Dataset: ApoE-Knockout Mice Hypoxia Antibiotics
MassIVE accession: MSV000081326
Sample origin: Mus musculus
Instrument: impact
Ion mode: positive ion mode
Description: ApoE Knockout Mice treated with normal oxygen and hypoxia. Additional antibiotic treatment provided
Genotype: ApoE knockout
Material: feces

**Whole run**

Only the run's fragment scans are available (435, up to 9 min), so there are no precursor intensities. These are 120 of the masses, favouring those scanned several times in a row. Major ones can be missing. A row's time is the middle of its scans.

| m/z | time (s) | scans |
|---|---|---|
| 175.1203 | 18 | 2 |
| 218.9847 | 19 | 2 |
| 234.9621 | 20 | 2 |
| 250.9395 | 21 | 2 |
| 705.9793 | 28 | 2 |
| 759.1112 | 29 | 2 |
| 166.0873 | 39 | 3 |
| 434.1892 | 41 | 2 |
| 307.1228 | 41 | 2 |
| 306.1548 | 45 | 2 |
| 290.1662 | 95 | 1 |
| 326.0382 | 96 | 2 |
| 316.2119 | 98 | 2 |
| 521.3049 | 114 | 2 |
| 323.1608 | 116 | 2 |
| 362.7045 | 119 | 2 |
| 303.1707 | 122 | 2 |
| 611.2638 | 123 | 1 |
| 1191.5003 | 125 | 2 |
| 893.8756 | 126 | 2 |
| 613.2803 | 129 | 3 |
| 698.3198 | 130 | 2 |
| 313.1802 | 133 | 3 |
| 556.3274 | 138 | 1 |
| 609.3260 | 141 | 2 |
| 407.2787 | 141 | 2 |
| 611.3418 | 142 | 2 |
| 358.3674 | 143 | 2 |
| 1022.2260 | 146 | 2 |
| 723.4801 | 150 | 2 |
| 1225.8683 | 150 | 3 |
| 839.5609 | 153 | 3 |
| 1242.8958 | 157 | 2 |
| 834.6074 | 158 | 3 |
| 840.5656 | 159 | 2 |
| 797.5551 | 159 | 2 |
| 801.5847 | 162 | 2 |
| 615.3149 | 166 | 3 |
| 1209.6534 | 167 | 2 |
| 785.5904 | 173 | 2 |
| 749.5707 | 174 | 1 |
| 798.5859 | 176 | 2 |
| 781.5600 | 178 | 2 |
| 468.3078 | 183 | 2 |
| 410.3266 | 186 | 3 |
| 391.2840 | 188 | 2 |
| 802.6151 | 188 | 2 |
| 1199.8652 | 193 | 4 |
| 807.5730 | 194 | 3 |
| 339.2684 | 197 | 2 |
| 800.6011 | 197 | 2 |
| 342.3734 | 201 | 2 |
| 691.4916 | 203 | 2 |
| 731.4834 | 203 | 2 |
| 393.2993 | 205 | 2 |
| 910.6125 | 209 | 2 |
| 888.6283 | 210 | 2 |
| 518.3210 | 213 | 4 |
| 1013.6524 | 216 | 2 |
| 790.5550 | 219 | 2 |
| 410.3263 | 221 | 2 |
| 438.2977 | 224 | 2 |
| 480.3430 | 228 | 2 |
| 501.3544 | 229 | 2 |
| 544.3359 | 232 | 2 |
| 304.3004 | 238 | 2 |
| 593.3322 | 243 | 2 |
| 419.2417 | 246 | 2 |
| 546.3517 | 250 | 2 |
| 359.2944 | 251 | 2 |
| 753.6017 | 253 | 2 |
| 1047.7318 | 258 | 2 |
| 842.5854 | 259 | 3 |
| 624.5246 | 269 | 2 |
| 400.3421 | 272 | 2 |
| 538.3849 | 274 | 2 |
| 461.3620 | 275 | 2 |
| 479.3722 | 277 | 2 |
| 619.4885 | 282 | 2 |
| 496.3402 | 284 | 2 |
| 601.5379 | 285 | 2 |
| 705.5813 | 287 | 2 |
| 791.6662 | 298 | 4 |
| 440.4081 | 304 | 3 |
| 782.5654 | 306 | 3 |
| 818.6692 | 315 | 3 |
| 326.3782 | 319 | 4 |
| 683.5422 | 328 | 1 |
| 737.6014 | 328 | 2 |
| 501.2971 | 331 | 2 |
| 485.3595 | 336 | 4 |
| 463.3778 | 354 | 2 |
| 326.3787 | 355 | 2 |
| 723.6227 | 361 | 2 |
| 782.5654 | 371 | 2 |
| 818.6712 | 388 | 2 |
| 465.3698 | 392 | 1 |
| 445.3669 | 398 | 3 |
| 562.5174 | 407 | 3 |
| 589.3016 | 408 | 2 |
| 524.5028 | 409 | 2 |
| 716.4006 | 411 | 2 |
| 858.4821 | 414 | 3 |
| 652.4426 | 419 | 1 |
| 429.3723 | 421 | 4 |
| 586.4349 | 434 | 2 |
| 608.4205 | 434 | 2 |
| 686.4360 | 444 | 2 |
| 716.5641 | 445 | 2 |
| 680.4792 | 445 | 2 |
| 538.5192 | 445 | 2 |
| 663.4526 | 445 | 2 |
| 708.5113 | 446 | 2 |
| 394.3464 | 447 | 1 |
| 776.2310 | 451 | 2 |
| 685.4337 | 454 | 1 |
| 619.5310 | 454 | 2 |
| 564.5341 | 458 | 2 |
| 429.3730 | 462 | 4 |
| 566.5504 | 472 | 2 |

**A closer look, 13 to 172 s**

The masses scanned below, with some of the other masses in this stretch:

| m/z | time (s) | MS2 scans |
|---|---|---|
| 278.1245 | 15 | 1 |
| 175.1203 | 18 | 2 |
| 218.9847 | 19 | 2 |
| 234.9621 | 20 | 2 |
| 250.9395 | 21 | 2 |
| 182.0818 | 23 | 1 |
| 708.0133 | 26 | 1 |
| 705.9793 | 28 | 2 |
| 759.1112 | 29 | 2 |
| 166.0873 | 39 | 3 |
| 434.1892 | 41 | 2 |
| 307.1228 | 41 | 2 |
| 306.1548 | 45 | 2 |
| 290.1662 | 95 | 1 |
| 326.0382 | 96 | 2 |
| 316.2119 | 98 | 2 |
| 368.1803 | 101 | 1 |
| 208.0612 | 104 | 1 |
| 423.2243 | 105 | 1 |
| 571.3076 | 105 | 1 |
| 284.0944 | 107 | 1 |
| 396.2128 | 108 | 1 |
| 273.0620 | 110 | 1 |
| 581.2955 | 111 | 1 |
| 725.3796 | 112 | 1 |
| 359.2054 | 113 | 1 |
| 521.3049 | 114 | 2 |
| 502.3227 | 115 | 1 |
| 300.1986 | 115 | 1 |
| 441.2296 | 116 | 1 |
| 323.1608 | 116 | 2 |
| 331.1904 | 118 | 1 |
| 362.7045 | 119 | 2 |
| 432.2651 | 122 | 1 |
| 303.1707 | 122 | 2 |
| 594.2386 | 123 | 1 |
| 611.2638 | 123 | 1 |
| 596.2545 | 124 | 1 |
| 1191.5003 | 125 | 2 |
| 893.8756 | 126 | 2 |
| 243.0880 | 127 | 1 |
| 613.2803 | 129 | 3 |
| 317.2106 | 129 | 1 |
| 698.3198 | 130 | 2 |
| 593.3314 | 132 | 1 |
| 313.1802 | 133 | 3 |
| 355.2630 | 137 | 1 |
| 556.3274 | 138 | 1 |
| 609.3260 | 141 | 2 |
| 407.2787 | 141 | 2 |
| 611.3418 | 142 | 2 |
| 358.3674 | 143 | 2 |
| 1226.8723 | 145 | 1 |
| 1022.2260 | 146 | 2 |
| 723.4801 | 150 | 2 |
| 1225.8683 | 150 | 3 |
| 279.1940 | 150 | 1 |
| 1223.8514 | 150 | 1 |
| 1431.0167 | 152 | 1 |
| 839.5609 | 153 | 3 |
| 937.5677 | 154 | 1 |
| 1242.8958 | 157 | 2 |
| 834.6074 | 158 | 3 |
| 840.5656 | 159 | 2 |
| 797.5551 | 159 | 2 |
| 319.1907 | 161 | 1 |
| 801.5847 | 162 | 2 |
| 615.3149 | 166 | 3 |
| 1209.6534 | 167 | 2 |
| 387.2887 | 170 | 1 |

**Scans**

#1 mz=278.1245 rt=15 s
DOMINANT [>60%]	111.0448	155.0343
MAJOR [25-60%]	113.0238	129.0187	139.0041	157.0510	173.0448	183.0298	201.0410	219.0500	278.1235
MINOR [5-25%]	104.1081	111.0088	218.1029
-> Tentative composition C11H20NO7+.
Peaks:
278.1235 = C11H20NO7+ (precursor)
219.0500 = C8H11O7+ loss of C3H9N
218.1029 = C9H16NO5+ loss of C2H4O2
201.0410 = C8H9O6+
183.0298 = C8H7O5+
173.0448 = C7H9O5+
157.0510 = C7H9O4+
129.0187 = C5H5O4+
113.0238 = C5H5O3+
111.0448 = C6H7O2+
111.0088 = C5H3O3+
104.1081 = C5H14NO+

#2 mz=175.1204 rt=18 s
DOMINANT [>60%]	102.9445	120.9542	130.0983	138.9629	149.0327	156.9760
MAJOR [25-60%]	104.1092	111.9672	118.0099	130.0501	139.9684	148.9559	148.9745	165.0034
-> Mass differences fit CH3NO to 130.0983.

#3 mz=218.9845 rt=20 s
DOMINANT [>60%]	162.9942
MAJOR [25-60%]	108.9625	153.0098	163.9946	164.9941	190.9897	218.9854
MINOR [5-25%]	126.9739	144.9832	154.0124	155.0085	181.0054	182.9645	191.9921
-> Tentative composition C11H4ClO3+. Much of the strong signal is not assigned to this ion.

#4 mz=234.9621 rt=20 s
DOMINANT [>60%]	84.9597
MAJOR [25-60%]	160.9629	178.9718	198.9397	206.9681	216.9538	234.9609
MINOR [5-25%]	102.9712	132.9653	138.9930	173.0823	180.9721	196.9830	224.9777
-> Tentative composition C5H5ClNaO7+. A better scan would help confirm this. Much of the strong signal is not assigned to this ion.

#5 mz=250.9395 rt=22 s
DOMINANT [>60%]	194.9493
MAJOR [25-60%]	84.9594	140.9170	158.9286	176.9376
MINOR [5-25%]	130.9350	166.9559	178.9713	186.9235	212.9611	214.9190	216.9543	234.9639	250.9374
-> Reads as inorganic or metal-containing ion.

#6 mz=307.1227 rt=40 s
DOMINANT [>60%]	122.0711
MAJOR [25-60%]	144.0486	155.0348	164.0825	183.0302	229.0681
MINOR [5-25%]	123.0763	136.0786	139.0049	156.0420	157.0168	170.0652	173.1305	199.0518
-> Likely formula C14H18N4O2S ([M+H]+, ion C14H19N4O2S+). A better scan would help confirm this.
Chance of each structure for C14H19N4O2S [M]+:
CC(=O)OCCc1sc[n+](Cc2cnc(C)nc2N)c1C 6%
CC(=O)Nc1ccc(C[n+]2csc(CCO)c2C)c(N)n1 5%
not listed 89%
Peaks:
199.0518 = C11H7N2O2+
164.0825 = C8H10N3O+
144.0486 = C6H10NOS+
136.0786 = C5H14NOS+
122.0711 = C6H8N3+

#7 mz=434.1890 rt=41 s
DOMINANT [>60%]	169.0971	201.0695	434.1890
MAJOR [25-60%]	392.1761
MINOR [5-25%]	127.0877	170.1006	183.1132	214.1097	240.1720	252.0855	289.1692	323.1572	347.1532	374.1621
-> Likely formula C17H31N5O4S2 ([M+H]+, ion C17H32N5O4S2+). A better scan would help confirm this.
Peaks:
434.1890 = C17H32N5O4S2+ (precursor)
347.1532 = C17H23N4O2S+
323.1572 = C12H27N4O2S2+
289.1692 = C12H25N4O2S+
240.1720 = C12H22N3O2+
214.1097 = C11H12N5+
183.1132 = C9H15N2O2+
169.0971 = C8H13N2O2+
127.0877 = C6H11N2O+

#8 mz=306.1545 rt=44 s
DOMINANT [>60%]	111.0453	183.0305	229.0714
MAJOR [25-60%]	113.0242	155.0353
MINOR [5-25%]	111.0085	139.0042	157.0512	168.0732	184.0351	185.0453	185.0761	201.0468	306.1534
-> Tentative composition C13H24NO7+.
Peaks:
306.1534 = C13H24NO7+ (precursor)
229.0714 = C10H13O6+
155.0353 = C7H7O4+
113.0242 = C5H5O3+
111.0453 = C6H7O2+
111.0085 = C5H3O3+

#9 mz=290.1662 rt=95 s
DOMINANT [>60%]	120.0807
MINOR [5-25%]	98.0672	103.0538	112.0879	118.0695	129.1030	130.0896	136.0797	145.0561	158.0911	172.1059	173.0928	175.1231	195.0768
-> Tentative formulas, best first: C16H21FN3O+ 0.91. If right, neutral C16H20FN3O, [M+H]+. Under C16H21FN3O+: peaks explained: 129.1030 C6H13N2O+, 120.0807 C8H10N+, 112.0879 C5H10N3+, 103.0538 C8H7+.

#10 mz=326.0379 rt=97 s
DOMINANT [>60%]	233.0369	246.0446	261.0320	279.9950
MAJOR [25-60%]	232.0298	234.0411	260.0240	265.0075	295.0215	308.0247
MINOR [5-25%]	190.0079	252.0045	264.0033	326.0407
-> Likely Urothion, CSc1c(C(O)CO)sc2nc3nc(N)[nH]c(=O)c3nc12 (C11H11N5O3S2, [M+H]+).
Chance of each structure for C11H11N5O3S2 [M+H]+:
Urothion, CSc1c(C(O)CO)sc2nc3nc(N)[nH]c(=O)c3nc12 77%
not listed 23%
Peaks:
326.0407 = C11H12N5O3S2+ (precursor)
279.9950 = C9H6N5O2S2+ loss of C2H6O
260.0240 = C10H6N5O2S+
246.0446 = C10H8N5OS+ loss of CH4O2S
232.0298 = C9H6N5OS+ loss of C2H6O2S

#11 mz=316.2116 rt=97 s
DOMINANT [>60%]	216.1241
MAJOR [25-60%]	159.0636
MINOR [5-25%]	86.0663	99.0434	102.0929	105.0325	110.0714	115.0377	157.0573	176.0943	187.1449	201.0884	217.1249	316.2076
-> The ion is C16H30NO5+. A better scan would help confirm this.

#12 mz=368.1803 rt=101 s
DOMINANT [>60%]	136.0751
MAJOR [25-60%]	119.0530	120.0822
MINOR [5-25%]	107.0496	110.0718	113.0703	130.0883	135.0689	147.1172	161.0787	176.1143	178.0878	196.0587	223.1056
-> Likely formula C17H25N3O6 ([M+H]+, ion C17H26N3O6+). A better scan would help confirm this.
Chance of each structure for C17H25N3O6 [M+H]+:
Tyr-Ser-Val, CC(C)C(NC(=O)C(CO)NC(=O)C(N)Cc1ccc(O)cc1)C(=O)O 25%
Ser-Tyr-Val, CC(C)C(NC(=O)C(Cc1ccc(O)cc1)NC(=O)C(N)CO)C(=O)O 8%
not listed 67%
Peaks:
178.0878 = C10H12NO2+
147.1172 = C11H15+
136.0751 = C8H10NO+
120.0822 = C8H10N+
113.0703 = C5H9N2O+
110.0718 = C5H8N3+
107.0496 = C7H7O+

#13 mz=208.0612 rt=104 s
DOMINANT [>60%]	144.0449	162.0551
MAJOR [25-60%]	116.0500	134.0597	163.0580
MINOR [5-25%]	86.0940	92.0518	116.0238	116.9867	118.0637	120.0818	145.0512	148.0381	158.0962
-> The ion is C10H10NO4+. A better scan would help confirm this.
Peaks:
162.0551 = C9H8NO2+ loss of CH2O2
144.0449 = C9H6NO+ loss of CH2O2 + H2O
134.0597 = C8H8NO+ loss of C2H2O3
120.0818 = C8H10N+ loss of C2O4
116.0500 = C8H6N+ loss of C2H4O4

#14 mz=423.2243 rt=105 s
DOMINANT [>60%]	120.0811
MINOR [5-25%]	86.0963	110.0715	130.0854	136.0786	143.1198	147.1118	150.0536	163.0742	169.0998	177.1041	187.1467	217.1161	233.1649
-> Tentative composition C20H31N4O6+.
Peaks:
233.1649 = C14H21N2O+
147.1118 = C6H15N2O2+
120.0811 = C8H10N+
110.0715 = C5H8N3+
86.0963 = C5H12N+

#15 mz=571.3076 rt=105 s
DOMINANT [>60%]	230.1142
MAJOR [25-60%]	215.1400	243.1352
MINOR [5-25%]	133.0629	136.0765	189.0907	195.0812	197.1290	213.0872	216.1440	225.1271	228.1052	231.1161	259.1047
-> Likely formula C25H42N6O9 ([M+H]+, ion C25H43N6O9+). Class: Polypeptides.
Chance of each structure for C25H42N6O9 [M+H]+:
CCC(C)C(NC(=O)C(N)CCC(=O)O)C(=O)NC(C(=O)N1CCCC1C(=O)NC(CC(N)=O)C(=O)O)C(C)C 49%
not listed 51%
Peaks:
230.1142 = C9H16N3O4+
225.1271 = C16H17O+
215.1400 = C10H19N2O3+
197.1290 = C10H17N2O2+
195.0812 = C14H11O+
189.0907 = C12H13O2+
136.0765 = C8H10NO+

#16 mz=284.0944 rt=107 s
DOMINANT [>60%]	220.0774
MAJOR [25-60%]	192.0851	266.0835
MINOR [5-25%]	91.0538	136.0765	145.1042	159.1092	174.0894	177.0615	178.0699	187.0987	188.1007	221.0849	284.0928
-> Likely formula C13H17NO4S ([M+H]+, ion C13H18NO4S+). A better scan would help confirm this.
Peaks:
284.0928 = C13H18NO4S+ (precursor)
266.0835 = C13H16NO3S+ loss of H2O
192.0851 = C11H14NS+ loss of C2H4O4
178.0699 = C10H12NS+
136.0765 = C8H10NO+
91.0538 = C7H7+

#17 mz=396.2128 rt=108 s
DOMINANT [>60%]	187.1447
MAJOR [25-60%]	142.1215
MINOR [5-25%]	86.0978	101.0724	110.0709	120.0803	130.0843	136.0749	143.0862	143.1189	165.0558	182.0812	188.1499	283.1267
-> Tentative composition C19H30N3O6+.
Chance of each structure for C19H29N3O6 [M+H]+:
Thr-Ile-Tyr, CCC(C)C(NC(=O)C(N)C(C)O)C(=O)NC(Cc1ccc(O)cc1)C(=O)O 16%
Thr-Leu-Tyr, CC(C)CC(NC(=O)C(N)C(C)O)C(=O)NC(Cc1ccc(O)cc1)C(=O)O 7%
Leu-Thr-Tyr, CC(C)CC(N)C(=O)NC(C(=O)NC(Cc1ccc(O)cc1)C(=O)O)C(C)O 3%
not listed 74%
Peaks:
187.1447 = C9H19N2O2+
182.0812 = C9H12NO3+
165.0558 = C9H9O3+
143.1189 = C7H15N2O+
143.0862 = C11H11+
136.0749 = C8H10NO+
120.0803 = C8H10N+
110.0709 = C5H8N3+
101.0724 = C4H9N2O+
86.0978 = C5H12N+

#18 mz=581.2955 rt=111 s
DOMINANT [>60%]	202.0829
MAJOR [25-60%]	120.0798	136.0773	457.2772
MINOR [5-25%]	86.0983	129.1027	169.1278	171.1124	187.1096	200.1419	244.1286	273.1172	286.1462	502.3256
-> Small ions: 136.0773 C8H10NO+.

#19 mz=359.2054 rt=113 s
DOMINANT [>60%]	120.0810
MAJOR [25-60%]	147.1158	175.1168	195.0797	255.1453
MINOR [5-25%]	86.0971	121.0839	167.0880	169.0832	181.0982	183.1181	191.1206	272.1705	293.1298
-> Small ions: 120.0810 C8H10N+, 86.0971 C5H12N+.

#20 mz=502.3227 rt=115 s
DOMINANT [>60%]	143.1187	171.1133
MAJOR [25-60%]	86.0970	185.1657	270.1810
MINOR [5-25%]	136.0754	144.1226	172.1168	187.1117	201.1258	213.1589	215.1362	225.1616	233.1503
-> Likely formula C23H43N5O7 ([M+H]+, ion C23H44N5O7+).
Peaks:
270.1810 = C13H24N3O3+
233.1503 = C10H21N2O4+
225.1616 = C12H21N2O2+
187.1117 = C13H15O+
185.1657 = C10H21N2O+
171.1133 = C8H15N2O2+
143.1187 = C7H15N2O+
136.0754 = C8H10NO+
86.0970 = C5H12N+

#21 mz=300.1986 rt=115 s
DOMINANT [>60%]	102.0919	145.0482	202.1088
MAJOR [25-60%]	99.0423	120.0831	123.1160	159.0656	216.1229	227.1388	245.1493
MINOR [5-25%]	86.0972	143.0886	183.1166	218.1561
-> Small ions: 86.0972 C5H12N+.

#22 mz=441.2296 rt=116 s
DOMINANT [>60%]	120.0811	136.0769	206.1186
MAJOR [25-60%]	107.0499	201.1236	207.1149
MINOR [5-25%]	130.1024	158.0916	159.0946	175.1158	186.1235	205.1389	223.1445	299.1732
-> Small ions: 136.0769 C8H10NO+, 120.0811 C8H10N+.

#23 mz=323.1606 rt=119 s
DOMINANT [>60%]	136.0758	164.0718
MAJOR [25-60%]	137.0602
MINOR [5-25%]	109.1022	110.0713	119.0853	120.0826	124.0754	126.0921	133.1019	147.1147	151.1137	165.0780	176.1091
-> Likely formula C16H22N2O5 ([M+H]+, ion C16H23N2O5+). A better scan would help confirm this.
Peaks:
164.0718 = C9H10NO2+
137.0602 = C8H9O2+
136.0758 = C8H10NO+
133.1019 = C10H13+
126.0921 = C7H12NO+
124.0754 = C7H10NO+
119.0853 = C9H11+
109.1022 = C8H13+

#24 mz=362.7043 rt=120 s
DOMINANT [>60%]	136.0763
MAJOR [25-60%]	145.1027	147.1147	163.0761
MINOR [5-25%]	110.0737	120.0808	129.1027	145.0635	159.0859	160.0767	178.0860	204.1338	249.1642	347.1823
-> Small ions: 145.1027 C11H13+, 120.0808 C8H10N+.

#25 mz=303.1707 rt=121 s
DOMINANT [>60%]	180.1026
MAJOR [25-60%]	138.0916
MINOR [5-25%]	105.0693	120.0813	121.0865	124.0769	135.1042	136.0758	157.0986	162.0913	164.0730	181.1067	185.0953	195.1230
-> Tentative composition C17H23N2O3+.
Peaks:
185.0953 = C13H13O+
180.1026 = C10H14NO2+
162.0913 = C10H12NO+
157.0986 = C7H13N2O2+
138.0916 = C8H12NO+
136.0758 = C8H10NO+
124.0769 = C7H10NO+
121.0865 = C5H13O3+
120.0813 = C8H10N+
105.0693 = C8H9+

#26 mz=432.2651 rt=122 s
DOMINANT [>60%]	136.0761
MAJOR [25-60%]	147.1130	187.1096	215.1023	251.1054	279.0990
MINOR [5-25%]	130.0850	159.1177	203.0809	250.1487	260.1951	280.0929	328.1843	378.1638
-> Small ions: 159.1177 C12H15+.

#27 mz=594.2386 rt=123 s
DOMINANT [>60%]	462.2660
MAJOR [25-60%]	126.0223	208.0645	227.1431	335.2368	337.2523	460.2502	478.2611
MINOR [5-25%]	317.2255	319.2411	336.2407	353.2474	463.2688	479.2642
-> Tentative composition C26H44NO10S2+.
Peaks:
353.2474 = C24H33O2+
337.2523 = C24H33O+
335.2368 = C24H31O+
319.2411 = C24H31+
317.2255 = C24H29+
227.1431 = C16H19O+
208.0645 = C7H14NO4S+
126.0223 = C2H8NO3S+

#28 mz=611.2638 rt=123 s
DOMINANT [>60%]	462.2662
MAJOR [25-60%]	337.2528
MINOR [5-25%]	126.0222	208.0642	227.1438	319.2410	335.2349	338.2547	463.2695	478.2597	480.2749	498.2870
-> Likely formula C26H43NO10S2 ([M+NH4]+, ion C26H47N2O10S2+). A better scan would help confirm this.
Peaks:
227.1438 = C16H19O+
208.0642 = C7H14NO4S+
126.0222 = C2H8NO3S+

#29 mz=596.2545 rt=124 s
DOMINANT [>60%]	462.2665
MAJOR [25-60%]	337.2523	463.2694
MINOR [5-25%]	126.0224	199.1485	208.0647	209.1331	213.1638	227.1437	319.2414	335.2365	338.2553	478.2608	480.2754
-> Tentatively 3-Sulfocholyltaurine, CC(CCC(=O)NCCS(=O)(=O)O)C1CCC2C3C(O)CC4CC(OS(=O)(=O)O)CCC4(C)C3CC(O)C12C or a related isomer (C26H45NO10S2, [M+H]+).
Chance of each structure for C26H45NO10S2 [M+H]+:
3-Sulfocholyltaurine, CC(CCC(=O)NCCS(=O)(=O)O)C1CCC2C3C(O)CC4CC(OS(=O)(=O)O)CCC4(C)C3CC(O)C12C 40%
CC(CCC(=O)NCCS(=O)(=O)O)C1CCC2C3C(OS(=O)(=O)O)CC4CC(O)CCC4(C)C3CC(O)C12C 13%
CC(CCC(=O)NCCS(=O)(=O)O)C1CCC2C3C(OS(=O)(=O)O)C(O)C4CC(O)CCC4(C)C3CCC12C 6%
not listed 41%
Peaks:
337.2523 = C24H33O+
335.2365 = C24H31O+
319.2414 = C24H31+
227.1437 = C16H19O+
213.1638 = C16H21+
209.1331 = C16H17+
208.0647 = C7H14NO4S+
199.1485 = C15H19+
126.0224 = C2H8NO3S+

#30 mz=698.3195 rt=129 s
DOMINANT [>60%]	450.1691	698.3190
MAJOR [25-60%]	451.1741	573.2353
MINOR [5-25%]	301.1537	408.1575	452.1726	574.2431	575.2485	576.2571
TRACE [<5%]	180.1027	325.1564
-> Likely formula C35H47N5O8S ([M+H]+, ion C35H48N5O8S+).
Chance of each structure for C35H47N5O8S [M+H]+:
C=CC1=C(C)C(Cc2[nH]c(Cc3[nH]c(CC4NC(=O)C(CC)=C4C)c(C)c3CCC(=O)O)c(CCC(=O)NCCS(=O)(=O)O)c2C)NC1=O (in silico) 15%
not listed 85%
Peaks:
698.3190 = C35H48N5O8S+ (precursor)
574.2431 = C33H36NO8+
180.1027 = C10H14NO2+

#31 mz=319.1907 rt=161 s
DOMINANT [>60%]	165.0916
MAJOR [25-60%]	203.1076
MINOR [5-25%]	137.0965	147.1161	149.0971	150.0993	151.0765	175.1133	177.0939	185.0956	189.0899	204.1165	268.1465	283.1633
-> Likely formula C19H26O4 ([M+H]+, ion C19H27O4+).
Chance of each structure for C19H26O4 [M+H]+:
CC(=CCC1=C(C)C(=O)C(C)=C(C)C1=O)CCCCCC(=O)O 5%
CC(=CCCC1(C)CCc2c(C)c(O)c(C)c(C)c2O1)C(=O)O (in silico) 4%
CC(=O)OCCCCC(C)=CCC1=C(C)C(=O)C(C)=C(C)C1=O 4%
not listed 87%
Peaks:
203.1076 = C13H15O2+
189.0899 = C12H13O2+
185.0956 = C13H13O+
175.1133 = C12H15O+
165.0916 = C10H13O2+
151.0765 = C9H11O2+
149.0971 = C10H13O+
147.1161 = C11H15+
137.0965 = C9H13O+

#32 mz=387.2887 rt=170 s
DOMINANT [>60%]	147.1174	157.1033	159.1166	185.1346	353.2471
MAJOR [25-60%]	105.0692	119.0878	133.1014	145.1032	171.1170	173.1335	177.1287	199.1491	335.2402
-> The ion is C25H39O3+. Class: Steroids and steroid derivatives.
Peaks:
353.2471 = C24H33O2+
335.2402 = C24H31O+
199.1491 = C15H19+
177.1287 = C12H17O+
173.1335 = C13H17+
171.1170 = C13H15+
159.1166 = C12H15+
147.1174 = C11H15+
133.1014 = C10H13+
105.0692 = C8H9+

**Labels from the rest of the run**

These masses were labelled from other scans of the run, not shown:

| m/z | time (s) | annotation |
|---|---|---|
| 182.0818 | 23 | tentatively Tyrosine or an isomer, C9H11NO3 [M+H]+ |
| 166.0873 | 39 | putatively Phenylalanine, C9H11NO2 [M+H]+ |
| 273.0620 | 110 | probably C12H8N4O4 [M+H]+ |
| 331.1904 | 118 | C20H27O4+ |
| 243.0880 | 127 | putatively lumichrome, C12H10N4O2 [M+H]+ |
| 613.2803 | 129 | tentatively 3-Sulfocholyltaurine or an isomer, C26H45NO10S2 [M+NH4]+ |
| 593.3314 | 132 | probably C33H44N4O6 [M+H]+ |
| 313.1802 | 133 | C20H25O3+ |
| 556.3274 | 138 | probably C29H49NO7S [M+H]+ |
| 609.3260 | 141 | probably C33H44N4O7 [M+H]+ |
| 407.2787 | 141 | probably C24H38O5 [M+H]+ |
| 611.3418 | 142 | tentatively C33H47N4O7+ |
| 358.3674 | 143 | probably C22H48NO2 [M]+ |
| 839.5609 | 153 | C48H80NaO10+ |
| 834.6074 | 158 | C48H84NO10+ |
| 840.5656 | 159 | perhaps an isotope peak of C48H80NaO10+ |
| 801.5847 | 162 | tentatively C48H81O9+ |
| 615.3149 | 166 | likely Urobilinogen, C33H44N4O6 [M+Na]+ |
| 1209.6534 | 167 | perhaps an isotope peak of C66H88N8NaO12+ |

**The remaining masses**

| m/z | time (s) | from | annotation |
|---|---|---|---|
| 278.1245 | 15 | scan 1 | tentatively C11H20NO7+ |
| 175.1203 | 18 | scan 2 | unassigned |
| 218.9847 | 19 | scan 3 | tentatively C11H4ClO3+ (the spectrum may be mixed) |
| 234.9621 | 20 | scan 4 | tentatively C5H5ClNaO7+ (the spectrum may be mixed) |
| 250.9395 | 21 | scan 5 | probably an inorganic or metal-containing ion |
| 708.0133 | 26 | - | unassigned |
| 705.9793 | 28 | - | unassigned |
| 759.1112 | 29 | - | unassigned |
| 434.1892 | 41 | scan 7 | probably C17H31N5O4S2 [M+H]+ |
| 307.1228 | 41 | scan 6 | probably C14H18N4O2S [M+H]+ |
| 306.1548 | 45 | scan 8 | tentatively C13H24NO7+ |
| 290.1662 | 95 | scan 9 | unassigned |
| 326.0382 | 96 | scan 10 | likely Urothion, C11H11N5O3S2 [M+H]+ |
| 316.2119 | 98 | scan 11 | probably C16H30NO5+ |
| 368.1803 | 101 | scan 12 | probably C17H25N3O6 [M+H]+ |
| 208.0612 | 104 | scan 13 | probably C10H10NO4+ |
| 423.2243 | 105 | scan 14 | tentatively C20H31N4O6+ |
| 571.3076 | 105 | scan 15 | probably C25H42N6O9 [M+H]+ |
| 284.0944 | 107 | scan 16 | probably C13H17NO4S [M+H]+ |
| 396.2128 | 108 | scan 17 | tentatively C19H30N3O6+ |
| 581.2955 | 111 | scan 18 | unassigned |
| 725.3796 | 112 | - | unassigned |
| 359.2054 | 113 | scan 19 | unassigned |
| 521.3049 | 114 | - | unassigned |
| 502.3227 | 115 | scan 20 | probably C23H43N5O7 [M+H]+ |
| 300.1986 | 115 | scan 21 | unassigned |
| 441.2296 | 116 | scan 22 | unassigned |
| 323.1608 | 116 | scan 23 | probably C16H22N2O5 [M+H]+ |
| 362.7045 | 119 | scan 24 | unassigned |
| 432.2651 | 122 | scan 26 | unassigned |
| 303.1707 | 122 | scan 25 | tentatively C17H23N2O3+ |
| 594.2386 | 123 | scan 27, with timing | probably [M+H]+ of the molecule that gives 611.2638 (C26H43NO10S2) |
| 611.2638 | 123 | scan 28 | probably C26H43NO10S2 [M+NH4]+ |
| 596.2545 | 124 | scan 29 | tentatively 3-Sulfocholyltaurine or an isomer, C26H45NO10S2 [M+H]+ |
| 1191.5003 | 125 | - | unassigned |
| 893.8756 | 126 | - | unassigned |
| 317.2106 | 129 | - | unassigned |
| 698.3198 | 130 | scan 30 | probably C35H47N5O8S [M+H]+ |
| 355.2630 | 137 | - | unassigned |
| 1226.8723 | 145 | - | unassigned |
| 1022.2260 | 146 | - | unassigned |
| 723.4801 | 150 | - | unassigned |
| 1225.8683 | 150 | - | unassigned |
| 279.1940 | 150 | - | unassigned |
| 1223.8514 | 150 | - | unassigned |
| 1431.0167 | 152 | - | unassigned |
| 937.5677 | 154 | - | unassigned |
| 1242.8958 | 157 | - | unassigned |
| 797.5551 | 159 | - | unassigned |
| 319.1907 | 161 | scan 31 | probably C19H26O4 [M+H]+ |
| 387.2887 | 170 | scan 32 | C25H39O3+ |

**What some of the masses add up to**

- At 123 s, 2 masses probably come from one molecule, C26H43NO10S2: 611.2638 [M+NH4]+ and 594.2386 [M+H]+.